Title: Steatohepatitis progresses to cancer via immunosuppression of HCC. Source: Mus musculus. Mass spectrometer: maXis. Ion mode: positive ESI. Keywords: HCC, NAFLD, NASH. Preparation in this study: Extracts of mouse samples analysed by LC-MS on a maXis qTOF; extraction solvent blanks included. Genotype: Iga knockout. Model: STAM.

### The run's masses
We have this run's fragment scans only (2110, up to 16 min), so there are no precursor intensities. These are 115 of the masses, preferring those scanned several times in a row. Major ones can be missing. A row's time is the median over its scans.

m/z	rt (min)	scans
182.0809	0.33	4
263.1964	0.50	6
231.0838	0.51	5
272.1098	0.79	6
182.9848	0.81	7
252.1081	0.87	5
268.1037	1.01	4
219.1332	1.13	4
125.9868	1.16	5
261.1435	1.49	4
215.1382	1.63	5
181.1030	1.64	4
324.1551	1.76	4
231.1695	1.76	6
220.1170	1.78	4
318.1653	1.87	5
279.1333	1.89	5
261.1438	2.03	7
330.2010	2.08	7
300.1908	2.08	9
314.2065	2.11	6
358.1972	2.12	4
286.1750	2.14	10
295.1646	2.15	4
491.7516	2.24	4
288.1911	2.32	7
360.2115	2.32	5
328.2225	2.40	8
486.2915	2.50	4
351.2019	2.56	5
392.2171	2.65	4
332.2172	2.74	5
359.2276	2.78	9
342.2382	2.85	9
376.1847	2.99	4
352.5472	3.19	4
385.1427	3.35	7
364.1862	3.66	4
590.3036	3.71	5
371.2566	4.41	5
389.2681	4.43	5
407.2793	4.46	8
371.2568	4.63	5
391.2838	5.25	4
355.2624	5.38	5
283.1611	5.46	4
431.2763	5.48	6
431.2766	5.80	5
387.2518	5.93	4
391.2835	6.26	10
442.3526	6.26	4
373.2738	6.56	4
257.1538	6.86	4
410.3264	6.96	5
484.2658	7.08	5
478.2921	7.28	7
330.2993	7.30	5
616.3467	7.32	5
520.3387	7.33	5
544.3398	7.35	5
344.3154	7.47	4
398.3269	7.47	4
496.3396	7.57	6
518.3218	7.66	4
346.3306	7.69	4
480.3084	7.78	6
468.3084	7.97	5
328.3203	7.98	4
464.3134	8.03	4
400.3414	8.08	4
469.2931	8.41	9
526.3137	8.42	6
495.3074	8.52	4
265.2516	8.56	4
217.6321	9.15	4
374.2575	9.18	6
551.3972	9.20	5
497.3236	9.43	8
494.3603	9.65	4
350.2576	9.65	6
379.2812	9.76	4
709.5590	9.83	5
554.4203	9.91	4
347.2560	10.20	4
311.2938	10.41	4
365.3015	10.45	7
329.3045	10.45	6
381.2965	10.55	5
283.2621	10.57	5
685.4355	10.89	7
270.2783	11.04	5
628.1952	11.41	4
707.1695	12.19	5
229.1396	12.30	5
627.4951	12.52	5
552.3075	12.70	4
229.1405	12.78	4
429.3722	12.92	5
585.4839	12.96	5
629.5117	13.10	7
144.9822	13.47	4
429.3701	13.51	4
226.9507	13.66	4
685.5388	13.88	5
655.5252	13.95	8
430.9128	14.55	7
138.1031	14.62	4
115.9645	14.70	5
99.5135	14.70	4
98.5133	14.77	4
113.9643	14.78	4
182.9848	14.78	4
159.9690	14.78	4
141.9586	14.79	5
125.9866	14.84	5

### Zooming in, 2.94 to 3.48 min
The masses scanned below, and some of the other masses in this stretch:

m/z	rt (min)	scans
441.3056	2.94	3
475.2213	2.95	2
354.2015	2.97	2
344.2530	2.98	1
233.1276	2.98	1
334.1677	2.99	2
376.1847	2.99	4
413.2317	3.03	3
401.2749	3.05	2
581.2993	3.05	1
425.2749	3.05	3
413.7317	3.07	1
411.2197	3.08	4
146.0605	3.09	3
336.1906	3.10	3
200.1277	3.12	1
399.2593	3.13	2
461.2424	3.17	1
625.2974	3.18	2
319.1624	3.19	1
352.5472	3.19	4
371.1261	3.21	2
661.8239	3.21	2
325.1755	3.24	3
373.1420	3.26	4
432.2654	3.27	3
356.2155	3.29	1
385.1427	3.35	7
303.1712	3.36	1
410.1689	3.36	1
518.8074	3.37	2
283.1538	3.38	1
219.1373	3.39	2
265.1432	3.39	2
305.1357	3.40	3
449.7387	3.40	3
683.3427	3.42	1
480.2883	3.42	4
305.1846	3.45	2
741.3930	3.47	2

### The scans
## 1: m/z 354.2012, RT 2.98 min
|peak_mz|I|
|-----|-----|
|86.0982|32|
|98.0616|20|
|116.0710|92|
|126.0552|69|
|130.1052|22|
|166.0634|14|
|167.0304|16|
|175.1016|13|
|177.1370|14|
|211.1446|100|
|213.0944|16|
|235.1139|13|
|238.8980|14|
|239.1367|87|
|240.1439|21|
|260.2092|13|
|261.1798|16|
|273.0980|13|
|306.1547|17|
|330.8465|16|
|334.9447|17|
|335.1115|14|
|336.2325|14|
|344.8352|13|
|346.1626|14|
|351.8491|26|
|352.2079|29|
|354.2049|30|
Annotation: Ion formula probably C17H28N3O5+. A better scan would help confirm this.

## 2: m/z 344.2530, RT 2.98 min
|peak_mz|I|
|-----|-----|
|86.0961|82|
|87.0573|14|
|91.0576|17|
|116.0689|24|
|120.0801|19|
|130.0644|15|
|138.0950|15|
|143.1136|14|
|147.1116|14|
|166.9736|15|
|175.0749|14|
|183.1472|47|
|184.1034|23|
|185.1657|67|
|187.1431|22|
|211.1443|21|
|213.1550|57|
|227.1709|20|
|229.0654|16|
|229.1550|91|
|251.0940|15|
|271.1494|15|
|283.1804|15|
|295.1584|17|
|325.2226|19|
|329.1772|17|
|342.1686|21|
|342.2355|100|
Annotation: Composition C17H34N3O4+; not identified further. A better scan would help confirm this.

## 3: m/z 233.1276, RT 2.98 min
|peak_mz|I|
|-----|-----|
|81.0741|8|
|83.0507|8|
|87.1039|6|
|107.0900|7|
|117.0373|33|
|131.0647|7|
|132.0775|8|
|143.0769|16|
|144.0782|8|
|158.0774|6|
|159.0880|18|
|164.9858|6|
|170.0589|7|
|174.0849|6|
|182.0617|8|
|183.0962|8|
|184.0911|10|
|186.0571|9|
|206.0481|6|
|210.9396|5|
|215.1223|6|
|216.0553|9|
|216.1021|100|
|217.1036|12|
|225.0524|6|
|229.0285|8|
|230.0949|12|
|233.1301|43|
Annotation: Likely formula C13H16N2O2 ([M+H]+, ion C13H17N2O2+). Estimated probability 0.83.
Ranked candidates for C13H16N2O2 [M+H]+:
- Tryptophan ethyl ester, CCOC(=O)C(N)Cc1c[nH]c2ccccc12, p=0.15
- not listed, p=0.85
Assigned peaks:
- m/z 170.0589 C11H8NO+
- m/z 216.1021 C13H14NO2+
- m/z 233.1301 precursor

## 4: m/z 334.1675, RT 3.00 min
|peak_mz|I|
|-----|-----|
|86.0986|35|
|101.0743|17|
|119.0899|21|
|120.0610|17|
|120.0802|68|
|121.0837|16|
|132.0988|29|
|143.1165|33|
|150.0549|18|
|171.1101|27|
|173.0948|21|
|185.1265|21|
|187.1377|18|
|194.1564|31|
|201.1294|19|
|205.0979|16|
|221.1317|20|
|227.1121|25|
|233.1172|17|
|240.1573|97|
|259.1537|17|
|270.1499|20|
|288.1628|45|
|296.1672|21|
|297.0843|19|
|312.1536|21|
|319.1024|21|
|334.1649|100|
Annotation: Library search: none. Formula: undetermined. Mass differences fit CH2O2 to 288.1628. Low-mass fragments fit 120.0802 C8H10N+. Often a marker: 120.0802 (phenylalanine immonium); isomers are possible.

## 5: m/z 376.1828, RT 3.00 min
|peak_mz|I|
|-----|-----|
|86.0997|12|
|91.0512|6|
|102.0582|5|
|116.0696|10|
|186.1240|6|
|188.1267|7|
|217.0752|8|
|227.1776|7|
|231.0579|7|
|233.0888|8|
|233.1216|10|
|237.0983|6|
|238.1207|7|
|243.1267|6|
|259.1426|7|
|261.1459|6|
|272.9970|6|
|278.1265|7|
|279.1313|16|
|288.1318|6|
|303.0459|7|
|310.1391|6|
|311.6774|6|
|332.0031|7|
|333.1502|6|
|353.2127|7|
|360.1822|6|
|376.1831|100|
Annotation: Ion formula probably C17H27N3NaO5+. Another ion of the same compound would help confirm this.

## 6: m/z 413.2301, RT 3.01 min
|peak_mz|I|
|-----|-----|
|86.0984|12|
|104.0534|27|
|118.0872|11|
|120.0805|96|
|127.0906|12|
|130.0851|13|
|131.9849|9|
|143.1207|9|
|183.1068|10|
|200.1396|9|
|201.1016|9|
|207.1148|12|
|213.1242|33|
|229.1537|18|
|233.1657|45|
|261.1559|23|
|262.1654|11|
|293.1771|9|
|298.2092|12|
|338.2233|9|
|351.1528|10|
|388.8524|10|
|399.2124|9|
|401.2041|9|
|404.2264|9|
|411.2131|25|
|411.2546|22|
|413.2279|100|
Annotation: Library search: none. Formula: undetermined. Mass differences fit C6H12O6 to 233.1657. Low-mass fragments fit 120.0805 C8H10N+. Often a marker: 120.0805 (phenylalanine immonium); isomers are possible.

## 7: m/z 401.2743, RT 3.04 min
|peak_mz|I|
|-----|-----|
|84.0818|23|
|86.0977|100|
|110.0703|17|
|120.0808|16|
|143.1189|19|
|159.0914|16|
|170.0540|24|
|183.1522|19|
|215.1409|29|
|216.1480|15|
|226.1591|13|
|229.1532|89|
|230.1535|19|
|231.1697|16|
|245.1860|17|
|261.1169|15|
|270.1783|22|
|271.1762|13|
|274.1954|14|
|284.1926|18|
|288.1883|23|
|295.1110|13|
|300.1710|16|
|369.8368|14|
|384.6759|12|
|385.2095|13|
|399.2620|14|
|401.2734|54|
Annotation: Composition C19H37N4O5+; not identified further. A better scan would help confirm this.

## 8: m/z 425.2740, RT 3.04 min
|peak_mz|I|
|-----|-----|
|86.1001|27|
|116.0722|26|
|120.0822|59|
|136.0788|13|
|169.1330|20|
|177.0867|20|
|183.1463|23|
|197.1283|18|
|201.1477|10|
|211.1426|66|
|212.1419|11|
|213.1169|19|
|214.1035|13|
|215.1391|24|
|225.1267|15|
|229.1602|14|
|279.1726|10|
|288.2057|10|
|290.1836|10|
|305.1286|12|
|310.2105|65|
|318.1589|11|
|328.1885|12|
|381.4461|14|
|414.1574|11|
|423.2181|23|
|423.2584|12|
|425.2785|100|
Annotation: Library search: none. Formula: undetermined.

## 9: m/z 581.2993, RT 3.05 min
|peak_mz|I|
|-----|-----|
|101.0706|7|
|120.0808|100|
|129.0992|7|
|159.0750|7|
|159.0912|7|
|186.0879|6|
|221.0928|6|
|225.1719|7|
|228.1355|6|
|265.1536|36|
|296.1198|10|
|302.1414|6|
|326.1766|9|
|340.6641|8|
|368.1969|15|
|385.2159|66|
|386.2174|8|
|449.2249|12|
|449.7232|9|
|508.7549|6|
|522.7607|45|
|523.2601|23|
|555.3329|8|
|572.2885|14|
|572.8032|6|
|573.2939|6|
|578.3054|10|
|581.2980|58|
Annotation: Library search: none. Formula: undetermined. Low-mass fragments fit 159.0912 C10H11N2+, 120.0808 C8H10N+, 101.0706 C4H9N2O+. Often a marker: 120.0808 (phenylalanine immonium); isomers are possible.

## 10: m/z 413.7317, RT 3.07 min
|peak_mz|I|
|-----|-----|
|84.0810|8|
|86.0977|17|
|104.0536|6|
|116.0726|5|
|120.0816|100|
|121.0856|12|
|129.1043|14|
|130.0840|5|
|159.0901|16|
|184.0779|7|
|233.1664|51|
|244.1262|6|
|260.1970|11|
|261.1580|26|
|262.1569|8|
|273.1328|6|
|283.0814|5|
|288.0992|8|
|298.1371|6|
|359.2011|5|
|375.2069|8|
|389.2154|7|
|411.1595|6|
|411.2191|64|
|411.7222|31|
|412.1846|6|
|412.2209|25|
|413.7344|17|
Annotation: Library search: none. Formula: undetermined. Low-mass fragments fit 120.0816 C8H10N+, 84.0810 C5H10N+. Often a marker: 120.0816 (phenylalanine immonium); isomers are possible.

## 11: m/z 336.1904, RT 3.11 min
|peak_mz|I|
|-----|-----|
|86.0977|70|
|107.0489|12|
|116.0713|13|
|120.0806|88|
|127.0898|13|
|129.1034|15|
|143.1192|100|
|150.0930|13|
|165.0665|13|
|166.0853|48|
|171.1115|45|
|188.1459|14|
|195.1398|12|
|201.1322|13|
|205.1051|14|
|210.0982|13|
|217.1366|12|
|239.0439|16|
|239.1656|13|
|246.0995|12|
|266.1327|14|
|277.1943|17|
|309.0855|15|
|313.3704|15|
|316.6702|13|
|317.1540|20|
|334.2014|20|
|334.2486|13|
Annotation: Composition C17H26N3O4+; not identified further. A better scan would help confirm this.

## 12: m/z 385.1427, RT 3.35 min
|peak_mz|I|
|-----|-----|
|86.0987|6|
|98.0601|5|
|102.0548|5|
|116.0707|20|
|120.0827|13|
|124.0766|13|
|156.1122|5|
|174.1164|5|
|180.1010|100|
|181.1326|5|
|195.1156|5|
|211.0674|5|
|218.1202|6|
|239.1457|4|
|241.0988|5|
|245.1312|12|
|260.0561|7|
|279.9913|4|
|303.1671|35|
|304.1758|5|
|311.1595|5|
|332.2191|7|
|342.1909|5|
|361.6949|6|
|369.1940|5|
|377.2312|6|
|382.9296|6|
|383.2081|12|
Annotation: Ion formula probably C17H25N2O6S+. A better scan would help confirm this. Estimated probability 0.75.
Assigned peaks:
- m/z 98.0601 C5H8NO+
- m/z 102.0548 C4H8NO2+
- m/z 116.0707 C5H10NO2+
- m/z 180.1010 C10H14NO2+
- m/z 181.1326 C10H17N2O+
- m/z 218.1202 C10H20NO2S+
- m/z 239.1457 C14H23OS+
- m/z 241.0988 C11H17N2O2S+
- m/z 245.1312 C11H21N2O2S+
- m/z 311.1595 C15H23N2O5+

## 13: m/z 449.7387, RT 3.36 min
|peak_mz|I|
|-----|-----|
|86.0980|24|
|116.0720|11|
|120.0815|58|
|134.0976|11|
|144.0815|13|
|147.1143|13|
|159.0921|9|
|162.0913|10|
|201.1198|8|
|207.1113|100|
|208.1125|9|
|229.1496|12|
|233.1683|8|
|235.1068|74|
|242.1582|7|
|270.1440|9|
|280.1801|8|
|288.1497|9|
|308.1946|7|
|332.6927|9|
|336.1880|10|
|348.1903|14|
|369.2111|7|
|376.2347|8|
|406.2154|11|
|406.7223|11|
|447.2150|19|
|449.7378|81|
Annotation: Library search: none. Formula: undetermined. Low-mass fragments fit 144.0815 C10H10N+, 120.0815 C8H10N+. Often a marker: 120.0815 (phenylalanine immonium); isomers are possible.

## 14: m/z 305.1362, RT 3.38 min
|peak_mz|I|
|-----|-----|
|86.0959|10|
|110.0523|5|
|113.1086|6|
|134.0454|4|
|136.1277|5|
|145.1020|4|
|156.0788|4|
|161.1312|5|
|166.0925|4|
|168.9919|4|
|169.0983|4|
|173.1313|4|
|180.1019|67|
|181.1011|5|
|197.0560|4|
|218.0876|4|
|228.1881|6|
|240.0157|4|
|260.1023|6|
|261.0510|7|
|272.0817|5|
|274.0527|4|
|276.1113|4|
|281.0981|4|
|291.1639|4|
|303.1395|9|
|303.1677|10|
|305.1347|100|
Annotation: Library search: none. Formula: undetermined. Low-mass fragments fit 145.1020 C11H13+, 86.0959 C5H12N+. Often a marker: 86.0959 (leucine or isoleucine immonium); isomers are possible.

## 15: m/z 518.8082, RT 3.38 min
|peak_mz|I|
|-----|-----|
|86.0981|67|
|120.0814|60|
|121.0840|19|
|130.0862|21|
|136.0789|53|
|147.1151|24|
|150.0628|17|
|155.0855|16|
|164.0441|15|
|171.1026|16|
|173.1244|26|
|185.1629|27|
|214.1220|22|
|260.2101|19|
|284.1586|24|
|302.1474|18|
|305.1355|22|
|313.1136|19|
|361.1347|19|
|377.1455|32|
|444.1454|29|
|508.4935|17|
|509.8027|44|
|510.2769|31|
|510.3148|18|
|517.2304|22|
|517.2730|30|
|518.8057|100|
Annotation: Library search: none. Formula: undetermined. Low-mass fragments fit 155.0855 C12H11+, 120.0814 C8H10N+. Often a marker: 120.0814 (phenylalanine immonium); isomers are possible.

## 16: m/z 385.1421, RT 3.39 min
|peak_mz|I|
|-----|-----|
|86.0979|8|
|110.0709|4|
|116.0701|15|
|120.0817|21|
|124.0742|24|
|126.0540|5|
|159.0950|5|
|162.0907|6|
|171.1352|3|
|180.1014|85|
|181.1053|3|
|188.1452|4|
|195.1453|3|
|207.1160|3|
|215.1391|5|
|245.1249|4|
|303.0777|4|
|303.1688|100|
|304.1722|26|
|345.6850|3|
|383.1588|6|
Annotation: Ion formula probably C17H25N2O6S+. A better scan would help confirm this. Estimated probability 0.75.
Assigned peaks:
- m/z 116.0701 C5H10NO2+
- m/z 126.0540 C6H8NO2+
- m/z 159.0950 C7H15N2S+
- m/z 162.0907 C10H12NO+
- m/z 180.1014 C10H14NO2+
- m/z 215.1391 C10H19N2O3+
- m/z 303.1688 C17H23N2O3+

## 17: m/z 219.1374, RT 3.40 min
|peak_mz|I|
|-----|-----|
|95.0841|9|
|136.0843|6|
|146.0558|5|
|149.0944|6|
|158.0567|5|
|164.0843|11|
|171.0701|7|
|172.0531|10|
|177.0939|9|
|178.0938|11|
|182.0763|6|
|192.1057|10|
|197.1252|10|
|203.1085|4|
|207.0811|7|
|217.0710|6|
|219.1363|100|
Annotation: Ion formula probably C14H19O2+.

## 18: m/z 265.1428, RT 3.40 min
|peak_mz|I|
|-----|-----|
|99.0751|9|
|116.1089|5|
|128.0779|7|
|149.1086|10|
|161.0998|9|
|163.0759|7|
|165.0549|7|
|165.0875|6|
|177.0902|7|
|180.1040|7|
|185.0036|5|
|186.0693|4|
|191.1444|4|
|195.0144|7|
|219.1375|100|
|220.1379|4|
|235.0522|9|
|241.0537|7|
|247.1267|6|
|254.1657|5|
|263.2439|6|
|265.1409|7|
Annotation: Likely formula C15H20O4 ([M+H]+, ion C15H21O4+). Estimated probability 0.88.
Assigned peaks:
- m/z 163.0759 C10H11O2+
- m/z 165.0549 C9H9O3+
- m/z 177.0902 C11H13O2+
- m/z 219.1375 C14H19O2+
- m/z 265.1409 precursor

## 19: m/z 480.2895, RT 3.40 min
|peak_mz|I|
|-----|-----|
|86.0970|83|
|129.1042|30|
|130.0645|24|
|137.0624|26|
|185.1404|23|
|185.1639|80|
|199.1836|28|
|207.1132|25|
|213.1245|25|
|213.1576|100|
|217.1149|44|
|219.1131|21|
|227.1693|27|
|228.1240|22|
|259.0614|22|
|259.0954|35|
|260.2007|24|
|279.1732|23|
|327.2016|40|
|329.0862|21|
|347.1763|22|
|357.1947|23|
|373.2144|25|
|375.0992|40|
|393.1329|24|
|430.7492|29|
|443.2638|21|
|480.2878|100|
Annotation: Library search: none. Formula: undetermined. Low-mass fragments fit 130.0645 C9H8N+, 86.0970 C5H12N+. Often a marker: 130.0645 (indole methylene), 86.0970 (leucine or isoleucine immonium); isomers are possible.

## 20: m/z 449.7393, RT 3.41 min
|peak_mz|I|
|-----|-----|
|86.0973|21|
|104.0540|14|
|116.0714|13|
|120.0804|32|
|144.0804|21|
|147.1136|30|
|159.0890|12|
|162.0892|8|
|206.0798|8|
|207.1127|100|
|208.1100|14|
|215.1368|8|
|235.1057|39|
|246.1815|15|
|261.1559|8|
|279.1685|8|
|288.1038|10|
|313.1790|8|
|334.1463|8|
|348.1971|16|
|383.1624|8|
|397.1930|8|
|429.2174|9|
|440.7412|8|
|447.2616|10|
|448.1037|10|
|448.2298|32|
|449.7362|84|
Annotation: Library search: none. Formula: undetermined. Low-mass fragments fit 144.0804 C10H10N+, 120.0804 C8H10N+, 116.0714 C5H10NO2+, 86.0973 C5H12N+. Often a marker: 120.0804 (phenylalanine immonium), 86.0973 (leucine or isoleucine immonium); isomers are possible.

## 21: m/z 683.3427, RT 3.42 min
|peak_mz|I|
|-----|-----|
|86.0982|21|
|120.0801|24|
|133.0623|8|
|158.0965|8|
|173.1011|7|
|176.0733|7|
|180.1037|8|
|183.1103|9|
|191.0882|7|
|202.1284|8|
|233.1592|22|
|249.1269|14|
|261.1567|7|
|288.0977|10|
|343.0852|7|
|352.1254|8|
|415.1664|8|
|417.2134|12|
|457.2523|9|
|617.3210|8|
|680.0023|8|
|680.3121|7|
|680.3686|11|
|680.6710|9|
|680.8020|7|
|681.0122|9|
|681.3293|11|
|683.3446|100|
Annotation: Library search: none. Formula: undetermined. Low-mass fragments fit 158.0965 C11H12N+, 120.0801 C8H10N+. Often a marker: 120.0801 (phenylalanine immonium); isomers are possible.

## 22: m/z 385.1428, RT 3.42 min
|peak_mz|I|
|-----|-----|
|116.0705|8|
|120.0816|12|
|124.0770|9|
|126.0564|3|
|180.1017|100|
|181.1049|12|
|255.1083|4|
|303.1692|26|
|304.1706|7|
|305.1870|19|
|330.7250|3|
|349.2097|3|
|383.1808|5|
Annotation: Ion formula probably C17H25N2O6S+. A better scan would help confirm this. Estimated probability 0.73.
Assigned peaks:
- m/z 116.0705 C5H10NO2+
- m/z 120.0816 C8H10N+
- m/z 180.1017 C10H14NO2+
- m/z 303.1692 C17H23N2O3+
- m/z 305.1870 C17H25N2O3+

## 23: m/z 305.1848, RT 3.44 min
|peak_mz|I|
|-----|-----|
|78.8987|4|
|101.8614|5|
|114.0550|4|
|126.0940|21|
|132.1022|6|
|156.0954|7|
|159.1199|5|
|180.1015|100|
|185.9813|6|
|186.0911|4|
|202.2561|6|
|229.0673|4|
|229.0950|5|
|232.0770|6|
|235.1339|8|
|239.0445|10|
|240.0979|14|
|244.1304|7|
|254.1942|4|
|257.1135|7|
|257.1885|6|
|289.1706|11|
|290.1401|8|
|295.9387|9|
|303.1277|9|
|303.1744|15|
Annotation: Ion formula probably C17H25N2O3+. A better scan would help confirm this. Estimated probability 0.81.
Assigned peaks:
- m/z 132.1022 C6H14NO2+
- m/z 180.1015 C10H14NO2+
- m/z 186.0911 C12H12NO+
- m/z 235.1339 C14H19O3+

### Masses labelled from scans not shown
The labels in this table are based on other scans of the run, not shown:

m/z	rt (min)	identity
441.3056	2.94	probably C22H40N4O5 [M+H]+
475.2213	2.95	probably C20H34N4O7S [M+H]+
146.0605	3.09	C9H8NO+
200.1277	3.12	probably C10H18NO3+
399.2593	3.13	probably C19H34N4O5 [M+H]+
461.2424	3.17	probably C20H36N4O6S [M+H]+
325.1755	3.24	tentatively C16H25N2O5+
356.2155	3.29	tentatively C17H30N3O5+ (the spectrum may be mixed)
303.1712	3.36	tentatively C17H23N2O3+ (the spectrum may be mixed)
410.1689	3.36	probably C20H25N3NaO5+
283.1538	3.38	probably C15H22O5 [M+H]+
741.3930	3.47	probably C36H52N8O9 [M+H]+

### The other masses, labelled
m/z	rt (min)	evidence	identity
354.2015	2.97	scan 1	tentatively C17H28N3O5+
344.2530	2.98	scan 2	probably C17H34N3O4+
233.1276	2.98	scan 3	probably C13H16N2O2 [M+H]+
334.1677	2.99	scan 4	unlabelled
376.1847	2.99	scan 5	tentatively C17H27N3NaO5+
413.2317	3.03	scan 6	unlabelled
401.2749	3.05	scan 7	probably C19H37N4O5+
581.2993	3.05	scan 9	unlabelled
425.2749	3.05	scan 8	unlabelled
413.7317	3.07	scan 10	unlabelled
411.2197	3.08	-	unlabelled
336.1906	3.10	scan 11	probably C17H26N3O4+
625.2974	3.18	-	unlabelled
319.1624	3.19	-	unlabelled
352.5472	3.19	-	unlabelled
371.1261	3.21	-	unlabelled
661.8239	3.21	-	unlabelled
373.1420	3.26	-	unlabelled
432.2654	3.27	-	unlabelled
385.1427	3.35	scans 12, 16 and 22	tentatively C17H25N2O6S+
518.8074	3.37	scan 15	unlabelled
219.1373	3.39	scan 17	tentatively C14H19O2+
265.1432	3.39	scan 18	probably C15H20O4 [M+H]+
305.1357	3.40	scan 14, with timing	probably [M+Na]+ of the molecule that gives 283.1538 (C15H22O5)
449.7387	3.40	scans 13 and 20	unlabelled
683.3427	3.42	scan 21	unlabelled
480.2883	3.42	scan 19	unlabelled
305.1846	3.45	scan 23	tentatively C17H25N2O3+

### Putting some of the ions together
- At 3.38 min, 2 masses probably come from one molecule, C15H22O5: 283.1538 [M+H]+ and 305.1357 [M+Na]+.